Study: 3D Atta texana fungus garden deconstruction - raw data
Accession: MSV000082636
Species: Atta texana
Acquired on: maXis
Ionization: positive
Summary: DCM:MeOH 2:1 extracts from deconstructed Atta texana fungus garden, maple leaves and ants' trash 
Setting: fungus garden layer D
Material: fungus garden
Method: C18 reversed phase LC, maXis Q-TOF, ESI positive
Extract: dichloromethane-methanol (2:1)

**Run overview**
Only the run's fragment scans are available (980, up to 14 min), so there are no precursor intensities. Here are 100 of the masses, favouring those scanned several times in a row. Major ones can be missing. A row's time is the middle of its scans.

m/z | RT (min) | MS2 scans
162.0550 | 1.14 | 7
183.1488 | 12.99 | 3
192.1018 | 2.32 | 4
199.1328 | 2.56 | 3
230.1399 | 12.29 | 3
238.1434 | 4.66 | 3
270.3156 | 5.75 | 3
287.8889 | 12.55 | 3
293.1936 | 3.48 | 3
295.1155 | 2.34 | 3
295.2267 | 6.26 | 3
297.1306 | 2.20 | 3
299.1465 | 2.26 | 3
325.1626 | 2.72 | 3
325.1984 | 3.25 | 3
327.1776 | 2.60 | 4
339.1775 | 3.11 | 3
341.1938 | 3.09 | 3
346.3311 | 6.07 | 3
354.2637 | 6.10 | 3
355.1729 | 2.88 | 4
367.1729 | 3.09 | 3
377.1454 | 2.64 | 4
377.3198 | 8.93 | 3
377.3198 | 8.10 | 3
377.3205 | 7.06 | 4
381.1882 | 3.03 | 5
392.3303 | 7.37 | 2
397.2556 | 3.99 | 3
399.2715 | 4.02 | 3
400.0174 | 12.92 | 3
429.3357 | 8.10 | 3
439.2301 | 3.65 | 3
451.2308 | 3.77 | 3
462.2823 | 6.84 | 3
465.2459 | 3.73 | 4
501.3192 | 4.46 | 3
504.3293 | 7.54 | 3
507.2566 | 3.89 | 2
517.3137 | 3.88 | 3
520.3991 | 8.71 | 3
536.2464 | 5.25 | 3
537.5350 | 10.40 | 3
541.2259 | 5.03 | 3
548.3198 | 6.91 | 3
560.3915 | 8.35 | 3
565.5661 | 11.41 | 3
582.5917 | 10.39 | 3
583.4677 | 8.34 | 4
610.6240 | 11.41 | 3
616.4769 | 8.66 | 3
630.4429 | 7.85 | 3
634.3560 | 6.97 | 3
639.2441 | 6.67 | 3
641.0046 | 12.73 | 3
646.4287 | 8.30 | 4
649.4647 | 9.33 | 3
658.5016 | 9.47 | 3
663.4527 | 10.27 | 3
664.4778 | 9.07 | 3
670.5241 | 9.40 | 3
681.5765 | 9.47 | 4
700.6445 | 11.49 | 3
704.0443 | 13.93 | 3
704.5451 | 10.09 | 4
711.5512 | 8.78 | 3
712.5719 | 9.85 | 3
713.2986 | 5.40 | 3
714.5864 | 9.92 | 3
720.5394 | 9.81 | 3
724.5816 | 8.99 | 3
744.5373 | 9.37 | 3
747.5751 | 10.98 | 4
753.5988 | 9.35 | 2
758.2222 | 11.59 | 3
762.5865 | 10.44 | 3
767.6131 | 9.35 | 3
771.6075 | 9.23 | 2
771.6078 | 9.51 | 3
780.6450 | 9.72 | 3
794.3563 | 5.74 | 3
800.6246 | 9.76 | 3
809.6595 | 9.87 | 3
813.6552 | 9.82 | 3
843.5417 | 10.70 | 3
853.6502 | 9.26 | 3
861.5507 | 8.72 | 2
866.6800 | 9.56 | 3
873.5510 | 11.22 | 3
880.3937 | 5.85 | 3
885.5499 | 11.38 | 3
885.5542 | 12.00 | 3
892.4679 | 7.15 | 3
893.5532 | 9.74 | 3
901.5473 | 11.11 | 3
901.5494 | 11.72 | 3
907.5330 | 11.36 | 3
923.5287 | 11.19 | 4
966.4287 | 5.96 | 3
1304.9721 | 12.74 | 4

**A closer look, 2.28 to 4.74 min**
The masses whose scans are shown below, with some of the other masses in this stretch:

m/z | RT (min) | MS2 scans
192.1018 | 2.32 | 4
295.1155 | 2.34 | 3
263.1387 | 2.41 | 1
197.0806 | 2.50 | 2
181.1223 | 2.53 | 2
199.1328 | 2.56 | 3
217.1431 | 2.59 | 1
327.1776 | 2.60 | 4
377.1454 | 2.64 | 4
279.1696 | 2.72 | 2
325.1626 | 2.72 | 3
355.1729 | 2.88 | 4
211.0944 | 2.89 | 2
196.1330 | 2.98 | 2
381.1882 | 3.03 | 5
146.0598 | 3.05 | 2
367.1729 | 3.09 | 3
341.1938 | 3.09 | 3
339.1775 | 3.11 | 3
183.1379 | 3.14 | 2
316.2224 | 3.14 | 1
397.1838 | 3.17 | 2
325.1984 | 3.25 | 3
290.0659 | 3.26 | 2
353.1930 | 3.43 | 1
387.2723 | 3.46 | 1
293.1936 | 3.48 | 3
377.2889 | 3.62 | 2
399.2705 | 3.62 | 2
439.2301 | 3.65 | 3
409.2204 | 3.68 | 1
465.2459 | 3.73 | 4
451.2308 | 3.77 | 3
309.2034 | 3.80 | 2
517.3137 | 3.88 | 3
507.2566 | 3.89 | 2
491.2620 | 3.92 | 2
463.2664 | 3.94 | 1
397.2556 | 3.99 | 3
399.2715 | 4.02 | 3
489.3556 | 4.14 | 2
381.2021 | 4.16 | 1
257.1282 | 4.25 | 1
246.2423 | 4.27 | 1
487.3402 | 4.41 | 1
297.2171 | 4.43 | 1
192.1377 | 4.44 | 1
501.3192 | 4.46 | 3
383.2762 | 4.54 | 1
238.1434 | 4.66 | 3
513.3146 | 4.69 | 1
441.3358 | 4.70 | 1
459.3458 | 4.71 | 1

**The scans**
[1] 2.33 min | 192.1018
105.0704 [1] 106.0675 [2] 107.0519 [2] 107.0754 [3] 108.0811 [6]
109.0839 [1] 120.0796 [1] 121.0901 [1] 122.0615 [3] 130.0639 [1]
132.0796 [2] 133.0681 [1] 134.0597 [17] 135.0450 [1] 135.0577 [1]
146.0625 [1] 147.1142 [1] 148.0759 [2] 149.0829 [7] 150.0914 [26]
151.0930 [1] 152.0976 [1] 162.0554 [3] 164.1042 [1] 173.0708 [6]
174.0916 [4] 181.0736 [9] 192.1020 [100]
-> Ion formula C11H14NO2+; adduct and structure open. (p = 1.00). Class: Pyridines and derivatives.
Peak formulas, by exact mass:
- 192.1020 C11H14NO2+ (precursor)
- 174.0916 C11H12NO+ (H2O lost)
- 162.0554 C9H8NO2+ (C2H6 lost)
- 150.0914 C9H12NO+ (C2H2O lost)
- 149.0829 C9H11NO+•
- 148.0759 C9H10NO+ (C2H4O lost)
- 135.0450 C8H7O2+ (C3H7N lost)
- 134.0597 C8H8NO+ (C3H6O lost)
- 108.0811 C7H10N+ (C4H4O2 lost)
- 105.0704 C8H9+ (C3H5NO2 lost)

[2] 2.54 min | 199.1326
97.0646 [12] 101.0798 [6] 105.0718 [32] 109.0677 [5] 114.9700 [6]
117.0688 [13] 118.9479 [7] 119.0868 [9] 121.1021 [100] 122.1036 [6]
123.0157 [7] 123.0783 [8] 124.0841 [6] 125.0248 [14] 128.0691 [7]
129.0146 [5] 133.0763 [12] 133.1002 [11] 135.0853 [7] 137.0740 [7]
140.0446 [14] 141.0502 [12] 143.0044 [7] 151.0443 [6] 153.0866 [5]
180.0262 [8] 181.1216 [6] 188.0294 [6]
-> Ion formula C11H19O3+; adduct and structure open. (p = 0.97).
Peak formulas, by exact mass:
- 181.1216 C11H17O2+ (H2O lost)
- 121.1021 C9H13+ (C2H6O3 lost)
- 97.0646 C6H9O+

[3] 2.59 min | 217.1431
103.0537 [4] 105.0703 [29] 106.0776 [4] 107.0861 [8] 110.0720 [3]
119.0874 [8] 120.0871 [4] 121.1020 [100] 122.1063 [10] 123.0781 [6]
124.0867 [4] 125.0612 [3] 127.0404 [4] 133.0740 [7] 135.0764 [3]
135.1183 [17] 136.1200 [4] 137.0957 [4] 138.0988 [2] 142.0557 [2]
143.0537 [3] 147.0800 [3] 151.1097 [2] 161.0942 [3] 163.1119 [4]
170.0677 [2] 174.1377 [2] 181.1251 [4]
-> Ion formula C11H21O4+; adduct and structure open. This ion alone may not settle the call. (p = 0.98).
Peak formulas, by exact mass:
- 137.0957 C9H13O+
- 121.1020 C9H13+
- 107.0861 C8H11+
- 105.0703 C8H9+
- 103.0537 C8H7+

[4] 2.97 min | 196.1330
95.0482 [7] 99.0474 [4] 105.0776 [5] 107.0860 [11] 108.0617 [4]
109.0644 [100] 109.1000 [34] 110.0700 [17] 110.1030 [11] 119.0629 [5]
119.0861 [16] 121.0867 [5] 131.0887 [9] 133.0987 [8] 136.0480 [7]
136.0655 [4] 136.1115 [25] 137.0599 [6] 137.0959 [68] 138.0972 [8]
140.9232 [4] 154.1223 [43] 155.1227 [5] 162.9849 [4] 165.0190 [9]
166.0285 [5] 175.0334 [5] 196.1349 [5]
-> Ion formula C11H18NO2+; adduct and structure open. (p = 1.00).
Peak formulas, by exact mass:
- 196.1349 C11H18NO2+ (precursor)
- 154.1223 C9H16NO+ (C2H2O lost)
- 137.0959 C9H13O+ (C2H5NO lost)
- 137.0599 C8H9O2+ (C3H9N lost)
- 136.1115 C9H14N+ (C2H4O2 lost)
- 119.0861 C9H11+ (C2H7NO2 lost)
- 109.0644 C7H9O+ (C4H9NO lost)
- 107.0860 C8H11+ (C3H7NO2 lost)

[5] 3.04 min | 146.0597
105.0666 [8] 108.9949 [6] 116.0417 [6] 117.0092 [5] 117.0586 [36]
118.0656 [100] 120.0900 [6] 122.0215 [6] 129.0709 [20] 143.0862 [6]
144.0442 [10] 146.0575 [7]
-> Ion formula C9H8NO+; adduct and structure open. (p = 1.00).
Peak formulas, by exact mass:
- 118.0656 C8H8N+ (CO lost)

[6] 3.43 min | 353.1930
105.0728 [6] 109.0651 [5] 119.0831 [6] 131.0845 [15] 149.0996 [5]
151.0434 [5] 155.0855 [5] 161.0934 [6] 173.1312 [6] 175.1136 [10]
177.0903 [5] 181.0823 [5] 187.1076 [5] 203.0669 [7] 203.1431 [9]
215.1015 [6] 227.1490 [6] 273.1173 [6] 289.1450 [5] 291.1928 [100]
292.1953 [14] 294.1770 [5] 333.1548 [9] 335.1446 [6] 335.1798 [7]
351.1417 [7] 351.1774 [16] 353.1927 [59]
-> Ion formula C17H30NaO6+; adduct and structure open. (p = 0.91).
Peak formulas, by exact mass:
- 353.1927 C17H30NaO6+ (precursor)
- 291.1928 C16H28NaO3+ (CH2O3 lost)
- 203.1431 C14H19O+
- 177.0903 C11H13O2+
- 161.0934 C9H14NaO+
- 155.0855 C12H11+
- 109.0651 C7H9O+

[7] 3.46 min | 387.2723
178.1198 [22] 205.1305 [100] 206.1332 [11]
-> Ion formula C20H36N4NaO2+; adduct and structure open. (p = 0.98).
Peak formulas, by exact mass:
- 205.1305 C10H18N2NaO+
- 178.1198 C9H17NNaO+

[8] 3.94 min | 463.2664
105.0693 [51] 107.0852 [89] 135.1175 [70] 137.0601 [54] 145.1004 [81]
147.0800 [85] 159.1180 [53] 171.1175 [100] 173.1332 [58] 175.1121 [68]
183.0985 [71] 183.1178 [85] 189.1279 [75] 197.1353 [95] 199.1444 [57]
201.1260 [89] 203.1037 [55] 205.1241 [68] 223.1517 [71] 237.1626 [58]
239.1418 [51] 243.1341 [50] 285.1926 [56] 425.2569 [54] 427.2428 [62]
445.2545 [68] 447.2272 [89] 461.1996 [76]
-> Ion formula probably C24H40NaO7+. (p = 0.76).
Peak formulas, by exact mass:
- 445.2545 C24H38NaO6+ (H2O lost)
- 239.1418 C15H20NaO+
- 203.1037 C11H16NaO2+
- 201.1260 C12H18NaO+
- 189.1279 C13H17O+
- 183.1178 C14H15+
- 183.0985 C8H16NaO3+
- 175.1121 C12H15O+
- 173.1332 C13H17+
- 171.1175 C13H15+
- 147.0800 C10H11O+
- 145.1004 C11H13+
- 137.0601 C8H9O2+
- 135.1175 C10H15+
- 107.0852 C8H11+
- 105.0693 C8H9+

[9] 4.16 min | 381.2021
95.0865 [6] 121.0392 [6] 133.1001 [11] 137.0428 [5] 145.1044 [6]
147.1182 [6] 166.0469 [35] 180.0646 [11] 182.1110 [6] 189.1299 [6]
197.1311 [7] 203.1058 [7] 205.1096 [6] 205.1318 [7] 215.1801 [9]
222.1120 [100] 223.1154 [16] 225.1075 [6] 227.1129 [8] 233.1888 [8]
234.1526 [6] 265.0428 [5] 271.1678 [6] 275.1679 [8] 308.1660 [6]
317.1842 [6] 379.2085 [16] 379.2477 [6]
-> Ion formula probably C19H29N2O6+. (p = 0.57).
Peak formulas, by exact mass:
- 225.1075 C7H17N2O6+
- 222.1120 C12H16NO3+
- 215.1801 C16H23+
- 203.1058 C13H15O2+
- 121.0392 C6H5N2O+
- 95.0865 C7H11+

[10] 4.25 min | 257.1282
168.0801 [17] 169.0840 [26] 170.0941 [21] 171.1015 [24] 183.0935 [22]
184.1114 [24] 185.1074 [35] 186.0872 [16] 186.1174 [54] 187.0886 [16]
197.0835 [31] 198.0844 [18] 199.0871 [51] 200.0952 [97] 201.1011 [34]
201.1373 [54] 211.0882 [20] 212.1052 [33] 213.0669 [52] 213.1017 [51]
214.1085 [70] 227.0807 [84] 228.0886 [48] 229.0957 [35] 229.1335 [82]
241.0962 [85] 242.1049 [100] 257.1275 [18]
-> Ion formula probably C15H17N2O2+. (p = 0.82).
Peak formulas, by exact mass:
- 257.1275 C15H17N2O2+ (precursor)
- 242.1049 C14H14N2O2+•
- 241.0962 C14H13N2O2+ (CH4 lost)
- 229.1335 C14H17N2O+ (CO lost)
- 228.0886 C13H12N2O2+•
- 227.0807 C13H11N2O2+ (C2H6 lost)
- 213.1017 C13H13N2O+ (C2H4O lost)
- 213.0669 C12H9N2O2+ (C3H8 lost)
- 200.0952 C12H12N2O+•
- 199.0871 C12H11N2O+ (C3H6O lost)
- 197.0835 C13H11NO+•
- 185.1074 C12H13N2+ (C3H4O2 lost)
- 184.1114 C13H14N+ (C2H3NO2 lost)
- 168.0801 C12H10N+ (C3H7NO2 lost)

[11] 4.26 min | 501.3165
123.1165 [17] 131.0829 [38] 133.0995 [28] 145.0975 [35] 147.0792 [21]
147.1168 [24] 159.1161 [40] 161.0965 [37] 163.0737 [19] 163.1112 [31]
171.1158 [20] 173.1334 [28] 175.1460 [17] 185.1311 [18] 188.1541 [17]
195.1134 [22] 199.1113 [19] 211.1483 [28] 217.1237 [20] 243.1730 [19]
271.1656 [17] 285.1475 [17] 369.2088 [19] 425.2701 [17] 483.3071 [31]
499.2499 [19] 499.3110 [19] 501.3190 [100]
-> Ion formula probably C28H46NaO6+. A better scan would help confirm this. (p = 0.77).
Peak formulas, by exact mass:
- 501.3190 C28H46NaO6+ (precursor)
- 483.3071 C28H44NaO5+ (H2O lost)
- 285.1475 C16H22NaO3+
- 243.1730 C15H24NaO+
- 211.1483 C16H19+
- 199.1113 C14H15O+
- 173.1334 C13H17+
- 163.1112 C11H15O+
- 163.0737 C8H12NaO2+
- 161.0965 C11H13O+
- 159.1161 C12H15+
- 147.1168 C11H15+
- 123.1165 C9H15+

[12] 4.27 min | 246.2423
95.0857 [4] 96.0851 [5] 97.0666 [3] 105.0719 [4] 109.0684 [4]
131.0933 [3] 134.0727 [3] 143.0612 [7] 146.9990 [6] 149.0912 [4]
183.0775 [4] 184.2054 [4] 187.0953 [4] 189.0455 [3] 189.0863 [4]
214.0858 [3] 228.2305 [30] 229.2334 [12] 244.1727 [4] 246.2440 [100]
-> Ion formula C14H32NO2+; adduct and structure open. A better scan would help confirm this.

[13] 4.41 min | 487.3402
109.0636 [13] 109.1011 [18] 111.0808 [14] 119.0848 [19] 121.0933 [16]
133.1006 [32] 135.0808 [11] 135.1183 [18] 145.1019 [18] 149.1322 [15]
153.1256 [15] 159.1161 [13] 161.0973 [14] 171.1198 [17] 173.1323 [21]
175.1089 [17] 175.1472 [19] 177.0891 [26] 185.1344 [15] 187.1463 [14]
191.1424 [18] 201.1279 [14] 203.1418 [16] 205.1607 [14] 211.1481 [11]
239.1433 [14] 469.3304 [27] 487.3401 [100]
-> Ion formula C30H47O5+; adduct and structure open.

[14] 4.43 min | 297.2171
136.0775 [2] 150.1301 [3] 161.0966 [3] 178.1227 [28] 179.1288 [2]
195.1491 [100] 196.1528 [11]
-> Ion C16H29N2O3+, likely [M+H]+ of C16H28N2O3; structure open. (p = 0.79).
Peak formulas, by exact mass:
- 195.1491 C11H19N2O+
- 178.1227 C11H16NO+

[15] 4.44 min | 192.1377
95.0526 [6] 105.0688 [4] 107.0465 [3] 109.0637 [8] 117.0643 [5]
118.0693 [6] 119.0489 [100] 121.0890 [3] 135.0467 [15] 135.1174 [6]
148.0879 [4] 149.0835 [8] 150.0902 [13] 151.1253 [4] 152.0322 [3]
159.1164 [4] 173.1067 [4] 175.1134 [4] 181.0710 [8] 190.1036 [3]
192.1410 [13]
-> Ion formula C12H18NO+; adduct and structure open. (p = 0.99). Class: Benzene and substituted derivatives.
Peak formulas, by exact mass:
- 135.1174 C10H15+ (C2H3NO lost)
- 119.0489 C8H7O+ (C4H11N lost)

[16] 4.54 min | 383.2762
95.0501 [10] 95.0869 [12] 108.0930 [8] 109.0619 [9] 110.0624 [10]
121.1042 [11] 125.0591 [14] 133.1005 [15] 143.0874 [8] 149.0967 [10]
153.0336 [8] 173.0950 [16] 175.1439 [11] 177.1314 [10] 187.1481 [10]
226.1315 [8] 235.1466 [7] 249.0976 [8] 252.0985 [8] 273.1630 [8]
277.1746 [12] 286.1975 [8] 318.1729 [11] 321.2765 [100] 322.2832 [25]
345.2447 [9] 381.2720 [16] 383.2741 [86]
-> Small ions: 149.0967 C10H13O+, 133.1005 C10H13+.

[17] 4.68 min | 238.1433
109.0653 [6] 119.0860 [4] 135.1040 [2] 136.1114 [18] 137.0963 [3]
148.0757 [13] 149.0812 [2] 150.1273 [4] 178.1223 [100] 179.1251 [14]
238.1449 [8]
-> Ion C13H20NO3+, likely [M+H]+ of C13H19NO3; structure open. (p = 0.86).
Peak formulas, by exact mass:
- 238.1449 C13H20NO3+ (precursor)
- 178.1223 C11H16NO+ (C2H4O2 lost)
- 148.0757 C9H10NO+ (C4H10O2 lost)
- 136.1114 C9H14N+
- 119.0860 C9H11+
- 109.0653 C7H9O+

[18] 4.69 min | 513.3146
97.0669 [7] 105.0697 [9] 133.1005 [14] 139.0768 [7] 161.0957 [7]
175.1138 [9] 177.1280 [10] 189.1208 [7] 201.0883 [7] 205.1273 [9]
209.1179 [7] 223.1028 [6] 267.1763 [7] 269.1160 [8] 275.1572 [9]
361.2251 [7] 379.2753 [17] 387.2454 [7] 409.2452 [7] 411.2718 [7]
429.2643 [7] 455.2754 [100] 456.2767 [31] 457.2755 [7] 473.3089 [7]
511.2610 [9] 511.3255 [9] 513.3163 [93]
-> Small ions: 133.1005 C10H13+, 105.0697 C8H9+.

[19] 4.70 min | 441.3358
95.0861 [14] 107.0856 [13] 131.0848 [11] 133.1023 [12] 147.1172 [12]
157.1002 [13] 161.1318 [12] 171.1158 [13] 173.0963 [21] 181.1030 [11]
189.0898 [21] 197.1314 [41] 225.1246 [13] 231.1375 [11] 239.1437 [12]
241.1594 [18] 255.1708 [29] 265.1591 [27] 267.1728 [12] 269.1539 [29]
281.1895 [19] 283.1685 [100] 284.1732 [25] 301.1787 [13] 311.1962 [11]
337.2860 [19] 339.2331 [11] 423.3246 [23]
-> Ion formula probably C29H45O3+. A better scan would help confirm this. (p = 0.89).
Peak formulas, by exact mass:
- 423.3246 C29H43O2+ (H2O lost)
- 339.2331 C23H31O2+
- 301.1787 C19H25O3+
- 283.1685 C19H23O2+
- 281.1895 C20H25O+
- 269.1539 C18H21O2+
- 241.1594 C17H21O+
- 239.1437 C17H19O+
- 231.1375 C15H19O2+
- 173.0963 C12H13O+
- 161.1318 C12H17+
- 147.1172 C11H15+
- 131.0848 C10H11+
- 107.0856 C8H11+
- 95.0861 C7H11+

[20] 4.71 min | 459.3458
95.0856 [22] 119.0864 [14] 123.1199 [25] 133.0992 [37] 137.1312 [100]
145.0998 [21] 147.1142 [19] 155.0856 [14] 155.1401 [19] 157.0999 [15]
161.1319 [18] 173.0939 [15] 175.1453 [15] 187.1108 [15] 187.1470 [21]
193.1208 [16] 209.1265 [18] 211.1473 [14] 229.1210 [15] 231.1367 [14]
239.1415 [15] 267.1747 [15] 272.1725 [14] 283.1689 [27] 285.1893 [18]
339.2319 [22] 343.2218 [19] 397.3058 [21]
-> Ion formula probably C29H47O4+. Some main peaks are unassigned, so the spectrum may be mixed.

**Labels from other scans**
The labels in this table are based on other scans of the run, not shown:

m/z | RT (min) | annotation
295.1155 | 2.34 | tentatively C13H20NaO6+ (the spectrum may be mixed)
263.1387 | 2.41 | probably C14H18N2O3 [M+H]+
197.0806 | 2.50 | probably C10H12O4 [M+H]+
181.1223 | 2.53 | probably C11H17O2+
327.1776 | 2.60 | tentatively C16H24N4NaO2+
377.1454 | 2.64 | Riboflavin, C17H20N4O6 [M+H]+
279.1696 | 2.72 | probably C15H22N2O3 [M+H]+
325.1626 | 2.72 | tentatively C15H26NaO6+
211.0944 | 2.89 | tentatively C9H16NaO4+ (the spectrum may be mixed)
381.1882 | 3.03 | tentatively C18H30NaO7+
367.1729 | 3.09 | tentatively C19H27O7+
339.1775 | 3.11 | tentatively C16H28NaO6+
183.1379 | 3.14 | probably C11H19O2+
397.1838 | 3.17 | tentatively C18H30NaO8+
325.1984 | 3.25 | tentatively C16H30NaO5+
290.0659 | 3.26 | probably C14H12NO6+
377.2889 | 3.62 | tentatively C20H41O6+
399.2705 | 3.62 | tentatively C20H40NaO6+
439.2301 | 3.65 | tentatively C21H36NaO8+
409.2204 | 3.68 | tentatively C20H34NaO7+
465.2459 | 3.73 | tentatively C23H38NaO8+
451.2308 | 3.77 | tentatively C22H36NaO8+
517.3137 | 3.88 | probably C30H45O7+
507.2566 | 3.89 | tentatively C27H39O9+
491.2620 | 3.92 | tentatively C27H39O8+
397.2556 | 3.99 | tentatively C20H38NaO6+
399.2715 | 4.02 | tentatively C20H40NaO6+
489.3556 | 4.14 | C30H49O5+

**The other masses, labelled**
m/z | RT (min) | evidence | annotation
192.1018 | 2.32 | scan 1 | C11H14NO2+
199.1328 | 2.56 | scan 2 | C11H19O3+
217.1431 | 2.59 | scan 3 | probably C11H21O4+
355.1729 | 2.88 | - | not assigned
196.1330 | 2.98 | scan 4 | C11H18NO2+
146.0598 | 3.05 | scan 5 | C9H8NO+
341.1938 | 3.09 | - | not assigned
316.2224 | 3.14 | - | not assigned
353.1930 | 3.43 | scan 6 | C17H30NaO6+
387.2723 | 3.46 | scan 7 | C20H36N4NaO2+
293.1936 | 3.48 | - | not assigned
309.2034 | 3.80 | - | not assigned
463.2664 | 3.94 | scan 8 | tentatively C24H40NaO7+
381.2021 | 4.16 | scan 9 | tentatively C19H29N2O6+
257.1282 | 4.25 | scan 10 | tentatively C15H17N2O2+
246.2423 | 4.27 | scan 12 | probably C14H32NO2+
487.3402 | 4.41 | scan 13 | probably C30H47O5+
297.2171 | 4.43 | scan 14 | probably C16H28N2O3 [M+H]+
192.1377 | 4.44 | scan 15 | C12H18NO+
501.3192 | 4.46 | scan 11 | tentatively C28H46NaO6+
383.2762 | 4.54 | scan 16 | not assigned
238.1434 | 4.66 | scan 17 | probably C13H19NO3 [M+H]+
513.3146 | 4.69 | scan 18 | not assigned
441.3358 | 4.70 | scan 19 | tentatively C29H45O3+
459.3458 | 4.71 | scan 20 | tentatively C29H47O4+ (the spectrum may be mixed)